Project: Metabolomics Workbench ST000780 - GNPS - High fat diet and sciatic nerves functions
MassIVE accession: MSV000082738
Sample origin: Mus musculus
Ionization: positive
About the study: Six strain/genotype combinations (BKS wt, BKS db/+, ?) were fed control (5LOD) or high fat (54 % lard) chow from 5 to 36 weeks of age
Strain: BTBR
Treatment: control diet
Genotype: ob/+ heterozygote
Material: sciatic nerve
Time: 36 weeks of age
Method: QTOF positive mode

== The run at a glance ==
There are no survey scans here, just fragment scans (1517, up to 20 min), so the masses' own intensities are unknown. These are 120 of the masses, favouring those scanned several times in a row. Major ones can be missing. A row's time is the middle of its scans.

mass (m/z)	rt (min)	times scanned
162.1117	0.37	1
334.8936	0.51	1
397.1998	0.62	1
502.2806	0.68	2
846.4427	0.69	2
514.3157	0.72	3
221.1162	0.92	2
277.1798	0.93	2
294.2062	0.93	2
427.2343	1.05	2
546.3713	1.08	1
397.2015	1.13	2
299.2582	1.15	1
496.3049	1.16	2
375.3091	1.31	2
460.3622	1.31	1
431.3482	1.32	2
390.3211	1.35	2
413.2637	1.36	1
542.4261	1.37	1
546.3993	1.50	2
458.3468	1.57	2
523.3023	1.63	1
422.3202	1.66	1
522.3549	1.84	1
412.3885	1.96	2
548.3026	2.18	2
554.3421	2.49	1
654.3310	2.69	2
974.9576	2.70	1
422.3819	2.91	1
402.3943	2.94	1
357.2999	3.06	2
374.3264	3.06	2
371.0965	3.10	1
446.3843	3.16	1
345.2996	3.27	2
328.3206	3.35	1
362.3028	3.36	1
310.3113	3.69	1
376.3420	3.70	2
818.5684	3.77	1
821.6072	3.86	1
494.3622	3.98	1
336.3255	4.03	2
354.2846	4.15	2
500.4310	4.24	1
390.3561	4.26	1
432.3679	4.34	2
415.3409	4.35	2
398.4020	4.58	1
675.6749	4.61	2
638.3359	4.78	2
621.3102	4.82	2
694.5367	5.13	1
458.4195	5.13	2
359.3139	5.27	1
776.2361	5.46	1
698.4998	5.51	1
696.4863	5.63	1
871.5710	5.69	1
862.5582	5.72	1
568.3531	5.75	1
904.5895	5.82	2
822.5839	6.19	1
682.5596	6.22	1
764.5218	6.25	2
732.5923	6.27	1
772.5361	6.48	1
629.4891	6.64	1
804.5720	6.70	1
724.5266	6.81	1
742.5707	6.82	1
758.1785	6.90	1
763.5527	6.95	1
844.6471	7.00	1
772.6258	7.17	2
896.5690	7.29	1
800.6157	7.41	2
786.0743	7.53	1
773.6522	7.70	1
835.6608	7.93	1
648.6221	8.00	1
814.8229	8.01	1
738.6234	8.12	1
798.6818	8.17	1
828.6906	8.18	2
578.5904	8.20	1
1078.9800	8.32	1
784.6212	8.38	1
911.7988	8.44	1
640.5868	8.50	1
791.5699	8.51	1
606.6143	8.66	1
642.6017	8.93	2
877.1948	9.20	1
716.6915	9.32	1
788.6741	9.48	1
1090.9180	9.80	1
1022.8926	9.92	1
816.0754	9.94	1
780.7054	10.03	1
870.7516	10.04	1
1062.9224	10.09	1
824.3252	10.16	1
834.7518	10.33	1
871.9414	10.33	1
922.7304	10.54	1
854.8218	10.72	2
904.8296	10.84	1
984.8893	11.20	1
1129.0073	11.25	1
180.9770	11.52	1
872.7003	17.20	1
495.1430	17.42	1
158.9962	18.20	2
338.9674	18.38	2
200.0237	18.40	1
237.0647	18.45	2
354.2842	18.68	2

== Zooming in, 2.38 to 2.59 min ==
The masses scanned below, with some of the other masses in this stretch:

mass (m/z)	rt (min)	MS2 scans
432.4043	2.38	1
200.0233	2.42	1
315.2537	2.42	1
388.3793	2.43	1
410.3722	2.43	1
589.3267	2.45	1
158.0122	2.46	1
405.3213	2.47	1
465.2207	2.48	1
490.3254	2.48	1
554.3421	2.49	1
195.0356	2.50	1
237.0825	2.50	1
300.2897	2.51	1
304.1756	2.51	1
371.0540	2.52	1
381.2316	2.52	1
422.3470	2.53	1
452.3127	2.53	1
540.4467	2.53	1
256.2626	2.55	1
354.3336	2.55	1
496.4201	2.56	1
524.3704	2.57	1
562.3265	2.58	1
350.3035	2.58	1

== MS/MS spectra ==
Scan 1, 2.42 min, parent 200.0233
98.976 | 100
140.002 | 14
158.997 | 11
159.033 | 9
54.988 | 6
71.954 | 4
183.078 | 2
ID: Reads as calcium adduct ion (CaC6H10NO4+).

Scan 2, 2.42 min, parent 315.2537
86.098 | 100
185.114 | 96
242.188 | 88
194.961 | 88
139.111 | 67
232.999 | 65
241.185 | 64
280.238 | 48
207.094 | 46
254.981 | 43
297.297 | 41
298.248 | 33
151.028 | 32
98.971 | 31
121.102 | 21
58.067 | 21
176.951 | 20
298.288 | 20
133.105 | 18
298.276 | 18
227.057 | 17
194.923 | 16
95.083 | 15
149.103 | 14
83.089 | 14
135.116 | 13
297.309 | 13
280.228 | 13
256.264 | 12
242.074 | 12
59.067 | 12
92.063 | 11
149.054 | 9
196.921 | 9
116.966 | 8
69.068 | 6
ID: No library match. No confident formula. By mass alone: 86.098 C5H12N+.

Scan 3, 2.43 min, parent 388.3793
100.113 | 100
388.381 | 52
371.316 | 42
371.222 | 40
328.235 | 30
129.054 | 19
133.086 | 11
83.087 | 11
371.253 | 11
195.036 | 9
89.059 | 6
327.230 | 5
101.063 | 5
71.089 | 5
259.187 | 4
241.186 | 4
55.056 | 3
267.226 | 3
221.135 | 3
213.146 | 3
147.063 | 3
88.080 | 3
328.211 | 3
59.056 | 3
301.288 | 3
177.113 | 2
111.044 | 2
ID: Ion formula probably C23H50NO3+.

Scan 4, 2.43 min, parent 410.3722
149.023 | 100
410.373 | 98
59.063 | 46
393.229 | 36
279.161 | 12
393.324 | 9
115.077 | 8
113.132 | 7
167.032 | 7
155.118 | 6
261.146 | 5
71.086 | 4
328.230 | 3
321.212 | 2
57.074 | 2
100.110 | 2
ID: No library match. No confident formula. By mass alone: 115.077 C6H11O2+, 113.132 C8H17+.

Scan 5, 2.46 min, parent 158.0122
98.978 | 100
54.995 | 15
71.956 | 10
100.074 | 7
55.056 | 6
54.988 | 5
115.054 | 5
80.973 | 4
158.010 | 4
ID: Reads as inorganic or metal-containing ion.

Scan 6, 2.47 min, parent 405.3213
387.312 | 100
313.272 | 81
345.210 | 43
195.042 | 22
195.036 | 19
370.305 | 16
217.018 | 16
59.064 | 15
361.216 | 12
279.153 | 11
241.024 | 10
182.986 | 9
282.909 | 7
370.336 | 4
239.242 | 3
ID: [M+H]+ of C22H44O6; a weak lead is [3-(2,3-dihydroxypropoxy)-2-hydroxypropyl] hexadecanoate, CCCCCCCCCCCCCCCC(=O)OCC(O)COCC(O)CO or something close to it. This scan alone may not settle the call.
Peaks:
m/z 313.272 C19H37O3+ (loss of C3H8O3)
m/z 387.312 C22H43O5+ (loss of H2O)
Structure candidates for C22H44O6 [M+H]+, most likely first:
[3-(2,3-dihydroxypropoxy)-2-hydroxypropyl] hexadecanoate, CCCCCCCCCCCCCCCC(=O)OCC(O)COCC(O)CO 0.11
CC(C)CCCCCCCCCCCCC(=O)OCC(O)COCC(O)CO 0.05
none of these 0.84

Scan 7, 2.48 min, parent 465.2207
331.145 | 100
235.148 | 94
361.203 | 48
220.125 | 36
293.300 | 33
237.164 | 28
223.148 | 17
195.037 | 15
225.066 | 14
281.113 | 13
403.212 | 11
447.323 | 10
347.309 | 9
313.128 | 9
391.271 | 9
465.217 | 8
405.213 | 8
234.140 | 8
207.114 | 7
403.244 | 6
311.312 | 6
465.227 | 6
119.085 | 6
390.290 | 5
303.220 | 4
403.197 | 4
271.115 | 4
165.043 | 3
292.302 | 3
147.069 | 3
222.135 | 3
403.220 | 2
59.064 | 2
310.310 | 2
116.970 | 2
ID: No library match. Candidate ion formulas, none certain: C21H38O9P+, score 0.09.

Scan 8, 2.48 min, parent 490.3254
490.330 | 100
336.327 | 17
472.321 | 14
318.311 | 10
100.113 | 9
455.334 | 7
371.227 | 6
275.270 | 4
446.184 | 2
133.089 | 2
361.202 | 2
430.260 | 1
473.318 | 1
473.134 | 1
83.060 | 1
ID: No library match. Candidate ion formulas, none certain: C27H44N3O5+, score 0.12. By mass alone: 100.113 C6H14N+.

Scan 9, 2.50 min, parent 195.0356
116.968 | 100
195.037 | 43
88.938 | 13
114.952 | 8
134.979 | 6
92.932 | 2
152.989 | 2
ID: Reads as inorganic or metal-containing ion.

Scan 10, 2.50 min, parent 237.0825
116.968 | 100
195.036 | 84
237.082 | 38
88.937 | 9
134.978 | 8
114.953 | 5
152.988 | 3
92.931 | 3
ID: Reads as inorganic or metal-containing ion.

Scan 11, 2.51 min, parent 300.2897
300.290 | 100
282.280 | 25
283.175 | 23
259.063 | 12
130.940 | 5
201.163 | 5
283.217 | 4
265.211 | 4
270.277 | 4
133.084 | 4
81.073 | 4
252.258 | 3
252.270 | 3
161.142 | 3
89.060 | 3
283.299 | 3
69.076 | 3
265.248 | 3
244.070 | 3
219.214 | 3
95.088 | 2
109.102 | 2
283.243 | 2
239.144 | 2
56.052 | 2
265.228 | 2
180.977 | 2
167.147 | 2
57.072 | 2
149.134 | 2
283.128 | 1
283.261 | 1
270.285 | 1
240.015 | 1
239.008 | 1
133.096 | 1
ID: Ion formula C18H38NO2+; adduct and structure open.

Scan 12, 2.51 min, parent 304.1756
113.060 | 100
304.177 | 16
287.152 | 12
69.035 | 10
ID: [M+NH4]+ of C14H22O6; a weak lead is C=C(C)C(=O)OCCOCCOCCOC(=O)C(=C)C or something close to it. Class: Carboxylic acids and derivatives.
Peaks:
m/z 69.035 C4H5O+
m/z 113.060 C6H9O2+
m/z 287.152 C14H23O6+ (loss of NH3)
m/z 304.177 C14H26NO6+ (precursor)
Structure candidates for C14H22O6 [M+NH4]+, most likely first:
C=C(C)C(=O)OCCOCCOCCOC(=O)C(=C)C 0.47
none of these 0.53

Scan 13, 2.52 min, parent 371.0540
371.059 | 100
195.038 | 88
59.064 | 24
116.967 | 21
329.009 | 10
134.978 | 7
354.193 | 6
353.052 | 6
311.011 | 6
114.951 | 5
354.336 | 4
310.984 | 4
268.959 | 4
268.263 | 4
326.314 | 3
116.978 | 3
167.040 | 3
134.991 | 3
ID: Reads as metal adduct ion. This scan alone may not settle the call.

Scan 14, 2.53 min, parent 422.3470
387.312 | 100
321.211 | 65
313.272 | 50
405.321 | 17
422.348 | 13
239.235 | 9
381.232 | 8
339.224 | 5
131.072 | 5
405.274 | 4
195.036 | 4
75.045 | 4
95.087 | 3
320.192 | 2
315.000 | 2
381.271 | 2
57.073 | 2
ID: Comes out with scan 6, and together they fit one molecule, C22H44O6, as [M+H]+ there and [M+NH4]+ here. [M+NH4]+ of C22H44O6; a weak lead is [3-(2,3-dihydroxypropoxy)-2-hydroxypropyl] hexadecanoate, CCCCCCCCCCCCCCCC(=O)OCC(O)COCC(O)CO or something close to it. Class: Glycerolipids.
Peaks:
m/z 131.072 C6H11O3+
m/z 313.272 C19H37O3+
m/z 387.312 C22H43O5+ (loss of H2O + NH3)
m/z 405.321 C22H45O6+ (loss of NH3)
m/z 422.348 C22H48NO6+ (precursor)

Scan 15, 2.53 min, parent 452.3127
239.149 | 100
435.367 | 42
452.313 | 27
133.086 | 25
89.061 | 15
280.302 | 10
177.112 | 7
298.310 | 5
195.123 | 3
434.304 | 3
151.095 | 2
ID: Ion formula C22H47NO6P+; adduct and structure open. This scan alone may not settle the call.

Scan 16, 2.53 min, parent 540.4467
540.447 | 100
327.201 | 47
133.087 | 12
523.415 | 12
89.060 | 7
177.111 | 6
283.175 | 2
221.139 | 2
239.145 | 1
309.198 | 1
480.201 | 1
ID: C28H62NO8+; most likely C28H58O8 as [M+NH4]+. No structure assigned.
Peaks:
m/z 283.175 C12H27O7+
m/z 327.201 C14H31O8+
m/z 540.447 C28H62NO8+ (precursor)
Structure candidates for C28H58O8 [M+NH4]+, most likely first:
CCCCCCCCCCCCCCOCCOCCOCCOCCOCCOCCOCCO 0.26
CCCCCCCCCCCCC(C)OCCOCCOCCOCCOCCOCCOCCO (in silico) 0.06
none of these 0.68

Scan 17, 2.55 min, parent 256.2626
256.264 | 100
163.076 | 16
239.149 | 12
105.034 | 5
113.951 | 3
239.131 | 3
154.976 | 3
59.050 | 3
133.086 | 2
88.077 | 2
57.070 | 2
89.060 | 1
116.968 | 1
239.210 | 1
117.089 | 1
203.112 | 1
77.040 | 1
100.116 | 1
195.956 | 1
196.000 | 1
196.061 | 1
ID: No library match. No confident formula. By mass alone: 88.077 C4H10NO+, 59.050 C3H7O+, 57.070 C4H9+.

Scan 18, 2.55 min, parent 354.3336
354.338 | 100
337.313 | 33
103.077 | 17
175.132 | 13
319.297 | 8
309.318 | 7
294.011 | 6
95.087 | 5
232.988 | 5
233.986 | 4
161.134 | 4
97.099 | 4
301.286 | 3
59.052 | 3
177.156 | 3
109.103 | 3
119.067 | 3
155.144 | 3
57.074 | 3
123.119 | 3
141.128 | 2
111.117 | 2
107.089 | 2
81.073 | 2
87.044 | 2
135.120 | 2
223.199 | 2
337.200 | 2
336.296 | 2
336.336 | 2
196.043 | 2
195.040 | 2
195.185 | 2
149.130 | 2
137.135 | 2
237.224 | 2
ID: Ion formula C22H44NO2+; adduct and structure open. This scan alone may not settle the call.
Peaks:
m/z 87.044 C4H7O2+
m/z 95.087 C7H11+
m/z 103.077 C5H11O2+
m/z 111.117 C8H15+
m/z 141.128 C9H17O+
m/z 155.144 C10H19O+
m/z 161.134 C12H17+
m/z 309.318 C21H41O+ (loss of CH3NO)
m/z 337.313 C22H41O2+ (loss of NH3)
m/z 354.338 C22H44NO2+ (precursor)

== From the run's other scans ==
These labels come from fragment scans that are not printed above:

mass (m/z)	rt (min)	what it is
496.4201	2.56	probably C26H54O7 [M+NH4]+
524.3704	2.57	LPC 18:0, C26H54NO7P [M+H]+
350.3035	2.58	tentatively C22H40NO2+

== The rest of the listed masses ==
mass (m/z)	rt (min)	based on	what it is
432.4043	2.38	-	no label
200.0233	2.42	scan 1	probably a calcium adduct ion
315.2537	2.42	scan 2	no label
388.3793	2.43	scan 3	tentatively C23H50NO3+
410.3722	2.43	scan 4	no label
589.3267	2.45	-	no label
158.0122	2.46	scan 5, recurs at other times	probably an inorganic or metal-containing ion (perhaps background, or a peak's tail)
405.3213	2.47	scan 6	tentatively [3-(2,3-dihydroxypropoxy)-2-hydroxypropyl] hexadecanoate or an isomer, C22H44O6 [M+H]+, usually a lab contaminant
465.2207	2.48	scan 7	no label
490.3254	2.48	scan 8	no label
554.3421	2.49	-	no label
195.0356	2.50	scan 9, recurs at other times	probably an inorganic or metal-containing ion (perhaps background, or a peak's tail)
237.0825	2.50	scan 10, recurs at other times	probably an inorganic or metal-containing ion (perhaps background, or a peak's tail)
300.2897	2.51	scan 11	probably C18H38NO2+
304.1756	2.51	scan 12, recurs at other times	tentatively C=C(C)C(=O)OCCOCCOCCOC(=O)C(=C)C or an isomer, C14H22O6 [M+NH4]+, usually a lab contaminant (perhaps background, or a peak's tail)
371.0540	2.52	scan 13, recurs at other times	probably a metal adduct ion (perhaps background, or a peak's tail)
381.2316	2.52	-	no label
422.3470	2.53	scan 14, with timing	probably [M+NH4]+ of the molecule that gives 405.3213 (C22H44O6), usually a lab contaminant
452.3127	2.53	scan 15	probably C22H47NO6P+
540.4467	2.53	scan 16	probably C28H58O8 [M+NH4]+
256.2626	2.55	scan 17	no label
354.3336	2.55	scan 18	probably C22H44NO2+
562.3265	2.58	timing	probably [M+K]+ of the molecule that gives 524.3704 (LPC 18:0)

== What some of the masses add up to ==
- At 2.47 min, 2 masses probably come from one molecule, tentatively [3-(2,3-dihydroxypropoxy)-2-hydroxypropyl] hexadecanoate or an isomer (C22H44O6), usually a lab contaminant: 405.3213 [M+H]+ and 422.3470 [M+NH4]+.
- At 2.57 min, 2 masses probably come from one molecule, LPC 18:0 (C26H54NO7P): 524.3704 [M+H]+ and 562.3265 [M+K]+.